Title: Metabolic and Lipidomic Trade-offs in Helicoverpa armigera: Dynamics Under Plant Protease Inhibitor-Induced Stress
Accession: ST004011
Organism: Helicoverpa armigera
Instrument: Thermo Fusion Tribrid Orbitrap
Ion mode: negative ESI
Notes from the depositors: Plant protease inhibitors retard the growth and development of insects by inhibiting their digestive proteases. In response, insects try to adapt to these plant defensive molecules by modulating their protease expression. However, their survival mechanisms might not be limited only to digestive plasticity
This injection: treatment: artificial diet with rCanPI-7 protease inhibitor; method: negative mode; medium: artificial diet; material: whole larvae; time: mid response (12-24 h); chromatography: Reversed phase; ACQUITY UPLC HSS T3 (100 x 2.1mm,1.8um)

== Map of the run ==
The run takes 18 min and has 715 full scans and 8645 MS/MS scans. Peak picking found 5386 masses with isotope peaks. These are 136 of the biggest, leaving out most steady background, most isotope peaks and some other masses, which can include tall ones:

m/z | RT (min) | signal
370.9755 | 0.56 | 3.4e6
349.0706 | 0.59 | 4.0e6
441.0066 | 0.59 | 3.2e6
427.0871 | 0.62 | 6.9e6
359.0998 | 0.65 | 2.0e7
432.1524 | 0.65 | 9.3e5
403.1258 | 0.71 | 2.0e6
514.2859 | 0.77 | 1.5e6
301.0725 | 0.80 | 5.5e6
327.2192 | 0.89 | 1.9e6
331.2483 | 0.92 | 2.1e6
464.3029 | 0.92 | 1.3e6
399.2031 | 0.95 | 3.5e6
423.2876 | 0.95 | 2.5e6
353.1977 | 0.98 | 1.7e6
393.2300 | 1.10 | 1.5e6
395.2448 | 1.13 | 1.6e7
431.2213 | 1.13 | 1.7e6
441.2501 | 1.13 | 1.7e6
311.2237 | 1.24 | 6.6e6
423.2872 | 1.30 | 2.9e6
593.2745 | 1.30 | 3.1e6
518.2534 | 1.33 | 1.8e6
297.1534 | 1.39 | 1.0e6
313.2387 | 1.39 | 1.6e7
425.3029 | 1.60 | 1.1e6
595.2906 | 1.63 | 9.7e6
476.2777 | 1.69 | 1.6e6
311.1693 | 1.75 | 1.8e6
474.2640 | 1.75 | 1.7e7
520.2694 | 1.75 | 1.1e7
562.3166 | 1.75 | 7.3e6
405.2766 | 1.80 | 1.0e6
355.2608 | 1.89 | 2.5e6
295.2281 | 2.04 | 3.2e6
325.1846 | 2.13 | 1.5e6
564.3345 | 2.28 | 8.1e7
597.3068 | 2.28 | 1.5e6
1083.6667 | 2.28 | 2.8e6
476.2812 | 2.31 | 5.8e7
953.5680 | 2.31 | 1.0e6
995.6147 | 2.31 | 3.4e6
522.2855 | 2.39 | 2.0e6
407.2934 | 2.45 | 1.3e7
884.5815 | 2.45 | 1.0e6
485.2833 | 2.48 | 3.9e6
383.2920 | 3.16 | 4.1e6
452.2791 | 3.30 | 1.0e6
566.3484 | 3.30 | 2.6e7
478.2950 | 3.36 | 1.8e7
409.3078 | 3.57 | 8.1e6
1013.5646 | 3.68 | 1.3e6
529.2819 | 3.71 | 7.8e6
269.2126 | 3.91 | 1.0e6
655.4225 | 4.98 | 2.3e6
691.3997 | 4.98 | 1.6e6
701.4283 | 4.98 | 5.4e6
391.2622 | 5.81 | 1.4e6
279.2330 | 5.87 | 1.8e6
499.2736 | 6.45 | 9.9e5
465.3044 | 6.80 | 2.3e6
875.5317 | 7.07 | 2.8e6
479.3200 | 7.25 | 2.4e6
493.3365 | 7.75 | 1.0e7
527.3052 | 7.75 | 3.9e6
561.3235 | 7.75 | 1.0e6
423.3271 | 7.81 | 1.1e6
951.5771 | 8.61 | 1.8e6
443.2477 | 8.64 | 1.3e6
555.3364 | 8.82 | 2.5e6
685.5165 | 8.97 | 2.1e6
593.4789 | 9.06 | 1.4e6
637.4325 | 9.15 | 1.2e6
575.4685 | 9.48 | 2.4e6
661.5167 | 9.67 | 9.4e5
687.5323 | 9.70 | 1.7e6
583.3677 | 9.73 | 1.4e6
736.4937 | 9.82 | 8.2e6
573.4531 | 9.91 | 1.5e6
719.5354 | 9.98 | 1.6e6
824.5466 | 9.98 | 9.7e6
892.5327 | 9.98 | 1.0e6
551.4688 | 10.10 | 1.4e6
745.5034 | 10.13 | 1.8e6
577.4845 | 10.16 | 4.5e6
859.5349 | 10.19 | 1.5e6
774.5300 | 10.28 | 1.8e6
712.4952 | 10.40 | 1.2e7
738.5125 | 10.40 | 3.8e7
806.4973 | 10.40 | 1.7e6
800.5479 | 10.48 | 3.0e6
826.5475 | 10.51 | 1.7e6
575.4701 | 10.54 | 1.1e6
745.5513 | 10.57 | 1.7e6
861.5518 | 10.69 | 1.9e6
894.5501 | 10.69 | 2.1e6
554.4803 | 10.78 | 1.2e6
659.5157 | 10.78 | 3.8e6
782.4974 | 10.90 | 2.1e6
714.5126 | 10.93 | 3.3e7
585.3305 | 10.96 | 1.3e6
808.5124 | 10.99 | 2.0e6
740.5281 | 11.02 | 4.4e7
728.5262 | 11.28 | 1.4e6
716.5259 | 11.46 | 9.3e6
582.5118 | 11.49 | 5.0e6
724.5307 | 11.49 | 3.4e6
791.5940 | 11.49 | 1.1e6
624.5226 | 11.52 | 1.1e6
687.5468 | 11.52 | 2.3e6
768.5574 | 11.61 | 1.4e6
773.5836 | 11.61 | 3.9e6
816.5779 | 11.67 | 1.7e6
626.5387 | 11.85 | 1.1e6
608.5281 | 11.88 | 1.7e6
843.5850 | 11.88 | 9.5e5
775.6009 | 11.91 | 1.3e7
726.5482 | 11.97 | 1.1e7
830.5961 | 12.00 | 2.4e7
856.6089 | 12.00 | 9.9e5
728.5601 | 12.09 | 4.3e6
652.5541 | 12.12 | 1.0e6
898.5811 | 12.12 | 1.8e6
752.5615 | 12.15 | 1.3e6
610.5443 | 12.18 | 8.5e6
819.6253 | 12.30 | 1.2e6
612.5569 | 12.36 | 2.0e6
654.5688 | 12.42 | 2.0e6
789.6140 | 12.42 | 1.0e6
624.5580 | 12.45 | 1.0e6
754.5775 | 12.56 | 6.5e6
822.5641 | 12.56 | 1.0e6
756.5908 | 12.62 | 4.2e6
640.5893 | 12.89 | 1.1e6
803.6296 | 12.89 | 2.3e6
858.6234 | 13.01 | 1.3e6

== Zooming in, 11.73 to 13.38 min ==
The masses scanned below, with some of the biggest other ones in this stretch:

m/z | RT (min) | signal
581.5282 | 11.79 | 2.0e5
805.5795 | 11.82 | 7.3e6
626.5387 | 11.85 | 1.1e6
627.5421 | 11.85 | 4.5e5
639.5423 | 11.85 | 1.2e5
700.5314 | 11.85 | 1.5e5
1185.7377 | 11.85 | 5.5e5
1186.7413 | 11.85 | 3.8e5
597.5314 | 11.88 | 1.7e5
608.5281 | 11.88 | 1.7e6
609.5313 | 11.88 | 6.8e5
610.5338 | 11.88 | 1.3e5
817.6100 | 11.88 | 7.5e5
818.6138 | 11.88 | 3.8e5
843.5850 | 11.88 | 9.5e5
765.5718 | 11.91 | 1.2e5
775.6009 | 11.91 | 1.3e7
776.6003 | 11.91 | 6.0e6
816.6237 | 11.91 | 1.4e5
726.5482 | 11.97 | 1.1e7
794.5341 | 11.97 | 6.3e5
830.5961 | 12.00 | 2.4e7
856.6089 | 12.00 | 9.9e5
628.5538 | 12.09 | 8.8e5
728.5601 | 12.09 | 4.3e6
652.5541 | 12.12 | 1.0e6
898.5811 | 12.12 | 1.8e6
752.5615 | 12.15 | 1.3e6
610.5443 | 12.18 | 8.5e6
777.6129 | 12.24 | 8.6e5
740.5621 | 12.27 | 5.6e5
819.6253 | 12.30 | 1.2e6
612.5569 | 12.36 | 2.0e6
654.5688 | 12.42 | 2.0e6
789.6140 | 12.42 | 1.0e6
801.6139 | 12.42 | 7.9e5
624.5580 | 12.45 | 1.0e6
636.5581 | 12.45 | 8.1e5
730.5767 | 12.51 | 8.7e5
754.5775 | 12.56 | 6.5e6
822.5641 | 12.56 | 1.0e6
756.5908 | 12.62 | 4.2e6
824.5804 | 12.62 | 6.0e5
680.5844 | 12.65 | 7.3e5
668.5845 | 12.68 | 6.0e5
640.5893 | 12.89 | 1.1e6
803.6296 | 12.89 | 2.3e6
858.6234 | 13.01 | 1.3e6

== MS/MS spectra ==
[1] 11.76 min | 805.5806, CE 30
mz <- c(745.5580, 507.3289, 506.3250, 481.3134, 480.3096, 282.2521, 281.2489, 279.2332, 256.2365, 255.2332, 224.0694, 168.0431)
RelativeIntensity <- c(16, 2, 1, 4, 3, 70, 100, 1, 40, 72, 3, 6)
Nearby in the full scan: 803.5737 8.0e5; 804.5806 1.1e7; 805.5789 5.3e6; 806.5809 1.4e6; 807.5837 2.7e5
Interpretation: Likely the lipid PC 34:1 (C42H82NO8P, [M+HCOO]-). The selected precursor is its M+1 isotope peak. (p = 0.83)

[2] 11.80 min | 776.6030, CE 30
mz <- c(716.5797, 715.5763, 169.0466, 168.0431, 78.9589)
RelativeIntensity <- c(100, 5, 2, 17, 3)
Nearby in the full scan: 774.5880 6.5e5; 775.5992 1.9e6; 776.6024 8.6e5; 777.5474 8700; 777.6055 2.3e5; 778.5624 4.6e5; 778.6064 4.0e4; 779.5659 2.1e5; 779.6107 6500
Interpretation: The ion is C42H84N2O8P-. The selected precursor is its M+1 isotope peak.

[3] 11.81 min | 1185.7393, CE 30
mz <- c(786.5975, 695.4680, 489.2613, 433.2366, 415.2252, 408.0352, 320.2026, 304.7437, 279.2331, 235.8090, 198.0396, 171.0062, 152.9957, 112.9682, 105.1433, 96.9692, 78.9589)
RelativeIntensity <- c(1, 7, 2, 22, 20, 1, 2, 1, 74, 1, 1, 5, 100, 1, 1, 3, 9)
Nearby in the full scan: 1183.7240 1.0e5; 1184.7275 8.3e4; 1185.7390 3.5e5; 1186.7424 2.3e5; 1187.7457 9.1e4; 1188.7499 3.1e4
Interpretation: Ion C63H111O16P2-, likely [M-H]- of C63H112O16P2; structure open. (p = 0.74). Likely class: Glycerophospholipids.
Possible structures for C63H112O16P2 [M-H]- (probability): CCCCCC=CCC=CCCCCCCCC(=O)OCC(O)COP(=O)(O)OCC(O)COP(=O)(O)OCC(COC(=O)CCCCCCCC=CCC=CCCCCC)OC(=O)CCCCCCCC=CCC=CCCCCC: 0.43; 1,2,2'-trilinoleoyl-,1'-monolysocardiolipin, CCCCCC=CCC=CCCCCCCCC(=O)OCC(COP(=O)(O)OCC(O)COP(=O)(O)OCC(CO)OC(=O)CCCCCCCC=CCC=CCCCCC)OC(=O)CCCCCCCC=CCC=CCCCCC: 0.15; other: 0.42
Fragment ions: m/z 695.4680 C39H68O8P-; m/z 415.2252 C21H36O6P-; m/z 279.2331 C18H31O2-; m/z 171.0062 C3H8O6P-; m/z 152.9957 C3H6O5P-; m/z 78.9589 O3P-

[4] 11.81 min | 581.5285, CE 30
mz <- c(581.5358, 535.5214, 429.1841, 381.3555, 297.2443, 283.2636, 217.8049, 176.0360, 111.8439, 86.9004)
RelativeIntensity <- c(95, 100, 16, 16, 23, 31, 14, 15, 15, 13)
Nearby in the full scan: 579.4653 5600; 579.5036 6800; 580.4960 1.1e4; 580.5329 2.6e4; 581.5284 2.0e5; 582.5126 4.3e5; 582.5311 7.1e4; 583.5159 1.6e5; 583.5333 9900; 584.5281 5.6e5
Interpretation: Precursor loses CH2O2 to 535.5214. Formula candidates: C35H69N2O4- 0.66. Assuming C35H69N2O4-: fragment formulas: 535.5214 C34H67N2O2-, 297.2443 C18H33O3-, 283.2636 C18H35O2-.

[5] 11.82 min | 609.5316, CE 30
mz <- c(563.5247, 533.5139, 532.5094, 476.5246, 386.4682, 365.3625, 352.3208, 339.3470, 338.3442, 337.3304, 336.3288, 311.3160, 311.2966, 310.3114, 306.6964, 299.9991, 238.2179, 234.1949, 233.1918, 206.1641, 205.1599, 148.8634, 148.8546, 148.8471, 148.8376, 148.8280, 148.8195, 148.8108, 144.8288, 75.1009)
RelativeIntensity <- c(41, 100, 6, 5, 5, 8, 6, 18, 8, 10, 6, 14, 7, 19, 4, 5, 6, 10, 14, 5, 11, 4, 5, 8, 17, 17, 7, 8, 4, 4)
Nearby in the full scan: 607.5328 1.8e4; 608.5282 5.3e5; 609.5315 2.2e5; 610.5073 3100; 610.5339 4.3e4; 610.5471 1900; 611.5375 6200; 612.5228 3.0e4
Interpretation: The ion is C37H70NO5-. The selected precursor is its M+1 isotope peak.

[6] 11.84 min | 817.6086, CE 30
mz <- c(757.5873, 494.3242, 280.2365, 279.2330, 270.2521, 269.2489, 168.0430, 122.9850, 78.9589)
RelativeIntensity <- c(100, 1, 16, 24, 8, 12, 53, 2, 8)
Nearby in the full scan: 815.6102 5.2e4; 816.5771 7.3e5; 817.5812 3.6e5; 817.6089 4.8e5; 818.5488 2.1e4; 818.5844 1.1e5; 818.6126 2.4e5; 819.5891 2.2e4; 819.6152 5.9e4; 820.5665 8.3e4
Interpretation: Likely the lipid SM 38:2;O3 (C43H85N2O7P, [M+HCOO]-). (p = 0.80).
Fragment ions: m/z 757.5873 C42H82N2O7P- (C2H4O2 lost); m/z 279.2330 C18H31O2-; m/z 269.2489 C17H33O2-; m/z 168.0430 C4H11NO4P-; m/z 78.9589 O3P-

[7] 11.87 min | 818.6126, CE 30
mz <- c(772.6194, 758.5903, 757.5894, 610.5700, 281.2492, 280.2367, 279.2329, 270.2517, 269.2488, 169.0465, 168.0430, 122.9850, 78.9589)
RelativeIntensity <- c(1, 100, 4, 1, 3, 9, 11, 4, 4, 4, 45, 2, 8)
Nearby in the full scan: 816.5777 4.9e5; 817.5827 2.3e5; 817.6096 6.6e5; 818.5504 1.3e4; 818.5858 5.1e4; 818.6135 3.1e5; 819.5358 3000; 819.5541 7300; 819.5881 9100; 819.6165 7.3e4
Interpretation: Ion formula probably C44H86N2O9P-. The selected precursor is its M+1 isotope peak.

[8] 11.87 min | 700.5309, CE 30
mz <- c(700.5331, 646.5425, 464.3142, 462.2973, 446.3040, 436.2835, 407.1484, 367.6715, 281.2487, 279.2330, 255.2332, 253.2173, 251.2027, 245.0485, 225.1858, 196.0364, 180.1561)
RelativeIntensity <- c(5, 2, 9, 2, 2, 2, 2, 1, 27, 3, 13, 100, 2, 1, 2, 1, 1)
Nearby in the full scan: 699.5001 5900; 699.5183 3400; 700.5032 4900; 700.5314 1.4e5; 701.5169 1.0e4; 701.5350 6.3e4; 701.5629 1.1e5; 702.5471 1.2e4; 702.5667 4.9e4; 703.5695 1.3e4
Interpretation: Ion C39H75NO7P-, likely [M-H]- of C39H76NO7P; structure open. (p = 0.97). Likely class: Glycerophospholipids.
Fragment ions: m/z 700.5331 precursor; m/z 464.3142 C23H47NO6P-; m/z 281.2487 C18H33O2-; m/z 255.2332 C16H31O2-; m/z 253.2173 C16H29O2-

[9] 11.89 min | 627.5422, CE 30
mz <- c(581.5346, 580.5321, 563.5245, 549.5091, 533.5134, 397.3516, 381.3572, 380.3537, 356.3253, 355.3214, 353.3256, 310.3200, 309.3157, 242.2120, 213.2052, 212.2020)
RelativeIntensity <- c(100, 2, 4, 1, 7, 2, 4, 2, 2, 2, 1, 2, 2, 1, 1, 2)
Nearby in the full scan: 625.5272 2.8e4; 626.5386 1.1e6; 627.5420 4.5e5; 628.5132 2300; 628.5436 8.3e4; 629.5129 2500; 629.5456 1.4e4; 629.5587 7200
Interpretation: The ion is C37H72NO6-. The selected precursor is its M+1 isotope peak.

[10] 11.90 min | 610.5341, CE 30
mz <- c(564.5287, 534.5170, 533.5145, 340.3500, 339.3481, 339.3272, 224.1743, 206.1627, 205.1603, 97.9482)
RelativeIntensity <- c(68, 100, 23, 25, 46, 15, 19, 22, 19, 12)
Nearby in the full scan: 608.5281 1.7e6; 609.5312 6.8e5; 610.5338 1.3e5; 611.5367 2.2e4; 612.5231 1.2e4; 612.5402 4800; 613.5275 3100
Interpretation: Likely inorganic or metal-containing ion. This scan alone may not settle the call. (p = 0.78)

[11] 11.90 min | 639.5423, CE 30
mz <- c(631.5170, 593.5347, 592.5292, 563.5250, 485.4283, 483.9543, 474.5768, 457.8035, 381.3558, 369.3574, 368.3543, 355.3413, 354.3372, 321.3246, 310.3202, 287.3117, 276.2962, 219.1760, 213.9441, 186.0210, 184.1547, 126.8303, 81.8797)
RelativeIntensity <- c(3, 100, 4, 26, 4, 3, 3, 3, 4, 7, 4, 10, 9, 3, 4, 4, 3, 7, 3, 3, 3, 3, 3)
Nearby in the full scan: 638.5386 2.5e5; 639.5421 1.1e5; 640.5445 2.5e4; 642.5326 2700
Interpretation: Ion formula probably C38H72NO6-. The selected precursor is its M+1 isotope peak.

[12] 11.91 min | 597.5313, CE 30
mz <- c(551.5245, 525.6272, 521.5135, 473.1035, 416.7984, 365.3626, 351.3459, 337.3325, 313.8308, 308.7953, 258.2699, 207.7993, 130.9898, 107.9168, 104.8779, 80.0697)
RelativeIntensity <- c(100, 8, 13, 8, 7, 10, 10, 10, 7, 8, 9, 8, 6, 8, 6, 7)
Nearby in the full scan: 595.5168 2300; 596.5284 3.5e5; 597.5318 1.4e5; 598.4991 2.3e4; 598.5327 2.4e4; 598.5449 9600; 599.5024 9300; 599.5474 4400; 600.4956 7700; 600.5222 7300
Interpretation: Likely inorganic or metal-containing ion. (p = 0.65)

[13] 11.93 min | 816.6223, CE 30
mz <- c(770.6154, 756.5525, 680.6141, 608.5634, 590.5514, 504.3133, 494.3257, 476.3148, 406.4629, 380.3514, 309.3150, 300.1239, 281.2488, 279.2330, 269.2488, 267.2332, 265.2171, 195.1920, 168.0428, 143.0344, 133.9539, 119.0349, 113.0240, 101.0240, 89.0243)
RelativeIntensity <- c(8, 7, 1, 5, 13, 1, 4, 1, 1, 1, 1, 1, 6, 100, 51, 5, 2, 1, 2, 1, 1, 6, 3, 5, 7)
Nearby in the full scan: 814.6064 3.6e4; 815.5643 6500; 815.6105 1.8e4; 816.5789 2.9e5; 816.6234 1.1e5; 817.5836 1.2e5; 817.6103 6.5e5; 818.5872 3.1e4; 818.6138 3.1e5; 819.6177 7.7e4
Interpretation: Ion formula probably C45H86NO11-. (p = 0.61) The spectrum may be mixed.
Fragment ions: m/z 770.6154 C44H84NO9- (CH2O2 lost); m/z 608.5634 C38H74NO4-; m/z 590.5514 C38H72NO3-; m/z 281.2488 C18H33O2-; m/z 279.2330 C18H31O2-; m/z 269.2488 C17H33O2-; m/z 267.2332 C17H31O2-; m/z 119.0349 C4H7O4-; m/z 101.0240 C4H5O3-; m/z 89.0243 C3H5O3-

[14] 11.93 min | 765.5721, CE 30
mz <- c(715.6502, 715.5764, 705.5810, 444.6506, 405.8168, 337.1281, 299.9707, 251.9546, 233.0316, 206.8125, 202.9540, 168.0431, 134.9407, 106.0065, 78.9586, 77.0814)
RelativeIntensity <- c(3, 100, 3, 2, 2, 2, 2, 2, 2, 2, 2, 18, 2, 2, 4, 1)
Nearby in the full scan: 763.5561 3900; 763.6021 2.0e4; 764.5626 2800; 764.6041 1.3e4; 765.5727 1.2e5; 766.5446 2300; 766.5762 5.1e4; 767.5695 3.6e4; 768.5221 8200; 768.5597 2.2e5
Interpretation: Ion formula probably C41H83ClN2O6P-.

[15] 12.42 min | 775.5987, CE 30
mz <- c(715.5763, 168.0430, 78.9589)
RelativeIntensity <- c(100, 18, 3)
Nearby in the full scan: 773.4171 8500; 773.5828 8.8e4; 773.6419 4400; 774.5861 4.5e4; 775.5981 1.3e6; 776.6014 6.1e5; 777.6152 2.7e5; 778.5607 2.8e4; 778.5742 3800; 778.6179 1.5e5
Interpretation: This mass peaks at the same time as that of scan 14, and together they fit one molecule, C41H83N2O6P, as [M+Cl]- there and [M+HCOO]- here. [M+HCOO]- of SM 36:1;O2, C41H83N2O6P. (p = 0.96).
Fragment ions: m/z 715.5763 C40H80N2O6P- (C2H4O2 lost); m/z 168.0430 C4H11NO4P-

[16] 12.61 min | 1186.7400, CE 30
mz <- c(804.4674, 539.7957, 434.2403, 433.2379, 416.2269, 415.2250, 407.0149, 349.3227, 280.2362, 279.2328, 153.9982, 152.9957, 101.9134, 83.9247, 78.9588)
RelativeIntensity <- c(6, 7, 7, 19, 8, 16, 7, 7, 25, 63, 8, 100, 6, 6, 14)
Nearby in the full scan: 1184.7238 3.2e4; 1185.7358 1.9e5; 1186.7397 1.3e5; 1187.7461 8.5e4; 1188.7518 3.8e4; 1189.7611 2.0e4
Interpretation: Ion formula probably C63H111O16P2-. The selected precursor is its M+1 isotope peak. (p = 0.73)

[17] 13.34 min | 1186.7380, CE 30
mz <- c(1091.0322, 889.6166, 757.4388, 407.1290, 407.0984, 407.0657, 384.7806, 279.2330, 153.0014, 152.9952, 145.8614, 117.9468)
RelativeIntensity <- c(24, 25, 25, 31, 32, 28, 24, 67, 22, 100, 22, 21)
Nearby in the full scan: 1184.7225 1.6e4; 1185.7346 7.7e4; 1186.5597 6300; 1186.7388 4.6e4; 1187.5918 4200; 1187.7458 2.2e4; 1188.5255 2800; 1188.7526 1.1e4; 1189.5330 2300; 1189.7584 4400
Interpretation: Ion formula probably C63H111O16P2-. The selected precursor is its M+1 isotope peak. (p = 0.73)

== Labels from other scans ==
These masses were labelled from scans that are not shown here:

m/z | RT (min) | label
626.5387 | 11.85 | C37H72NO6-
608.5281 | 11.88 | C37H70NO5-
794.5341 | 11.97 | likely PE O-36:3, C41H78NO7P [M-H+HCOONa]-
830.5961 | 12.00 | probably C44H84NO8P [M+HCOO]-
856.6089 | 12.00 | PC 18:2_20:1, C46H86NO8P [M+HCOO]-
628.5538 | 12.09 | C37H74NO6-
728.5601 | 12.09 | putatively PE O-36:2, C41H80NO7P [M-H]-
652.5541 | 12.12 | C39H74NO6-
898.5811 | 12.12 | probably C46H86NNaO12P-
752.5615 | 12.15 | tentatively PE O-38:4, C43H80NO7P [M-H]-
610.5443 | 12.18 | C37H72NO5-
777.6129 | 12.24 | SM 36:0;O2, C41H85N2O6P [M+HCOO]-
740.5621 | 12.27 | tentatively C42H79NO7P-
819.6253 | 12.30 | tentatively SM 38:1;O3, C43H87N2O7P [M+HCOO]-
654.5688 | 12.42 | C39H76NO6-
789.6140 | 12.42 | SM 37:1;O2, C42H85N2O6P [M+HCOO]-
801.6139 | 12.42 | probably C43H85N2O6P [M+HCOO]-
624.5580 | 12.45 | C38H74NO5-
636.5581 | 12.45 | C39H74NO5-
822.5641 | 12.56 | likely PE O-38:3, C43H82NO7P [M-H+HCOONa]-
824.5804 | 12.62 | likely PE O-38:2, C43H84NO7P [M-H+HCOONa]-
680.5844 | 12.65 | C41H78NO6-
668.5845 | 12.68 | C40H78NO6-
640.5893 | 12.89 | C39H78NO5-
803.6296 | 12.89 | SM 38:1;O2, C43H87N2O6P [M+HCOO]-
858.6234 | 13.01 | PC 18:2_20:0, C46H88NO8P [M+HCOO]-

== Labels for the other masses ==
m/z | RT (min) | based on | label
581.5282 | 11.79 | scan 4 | not assigned
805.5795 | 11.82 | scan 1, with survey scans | probably an isotope peak of 804.5802
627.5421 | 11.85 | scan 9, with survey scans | probably an isotope peak of 626.5387
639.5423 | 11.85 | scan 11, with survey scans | probably an isotope peak of 638.5387
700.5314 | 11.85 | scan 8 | probably C39H76NO7P [M-H]-
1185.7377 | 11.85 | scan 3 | probably C63H112O16P2 [M-H]-
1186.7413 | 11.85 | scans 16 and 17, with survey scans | probably an isotope peak of 1185.7377
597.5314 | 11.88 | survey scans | probably an isotope peak of 596.5281
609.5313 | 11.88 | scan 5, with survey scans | probably an isotope peak of 608.5281
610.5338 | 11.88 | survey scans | probably an isotope peak of 608.5281
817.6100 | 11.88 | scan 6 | likely SM 38:2;O3, C43H85N2O7P [M+HCOO]-
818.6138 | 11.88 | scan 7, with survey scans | probably an isotope peak of 817.6100
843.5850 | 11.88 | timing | probably [M+HCOO+HCOONa]- of the molecule that gives 775.6009 (SM 36:1;O2)
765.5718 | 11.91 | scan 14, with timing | probably [M+Cl]- of the molecule that gives 775.6009 (SM 36:1;O2)
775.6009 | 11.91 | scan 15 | SM 36:1;O2, C41H83N2O6P [M+HCOO]-
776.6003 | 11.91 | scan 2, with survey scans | probably an isotope peak of 775.6009
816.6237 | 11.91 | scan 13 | tentatively C45H86NO11- (the spectrum may be mixed)
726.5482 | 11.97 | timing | probably [M-H]- of the molecule that gives 794.5341 (likely PE O-36:3)
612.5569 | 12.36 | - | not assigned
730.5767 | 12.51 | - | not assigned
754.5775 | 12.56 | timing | probably [M-H]- of the molecule that gives 822.5641 (likely PE O-38:3)
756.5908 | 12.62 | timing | probably [M-H]- of the molecule that gives 824.5804 (likely PE O-38:2)

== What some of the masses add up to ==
- At 11.91 min, 3 masses probably come from one molecule, SM 36:1;O2 (C41H83N2O6P): 775.6009 [M+HCOO]-, 765.5718 [M+Cl]- and 843.5850 [M+HCOO+HCOONa]-.
- At 11.97 min, 2 masses probably come from one molecule, likely PE O-36:3 (C41H78NO7P): 794.5341 [M-H+HCOONa]- and 726.5482 [M-H]-.
- At 12.56 min, 2 masses probably come from one molecule, likely PE O-38:3 (C43H82NO7P): 822.5641 [M-H+HCOONa]- and 754.5775 [M-H]-.
- At 12.62 min, 2 masses probably come from one molecule, likely PE O-38:2 (C43H84NO7P): 824.5804 [M-H+HCOONa]- and 756.5908 [M-H]-.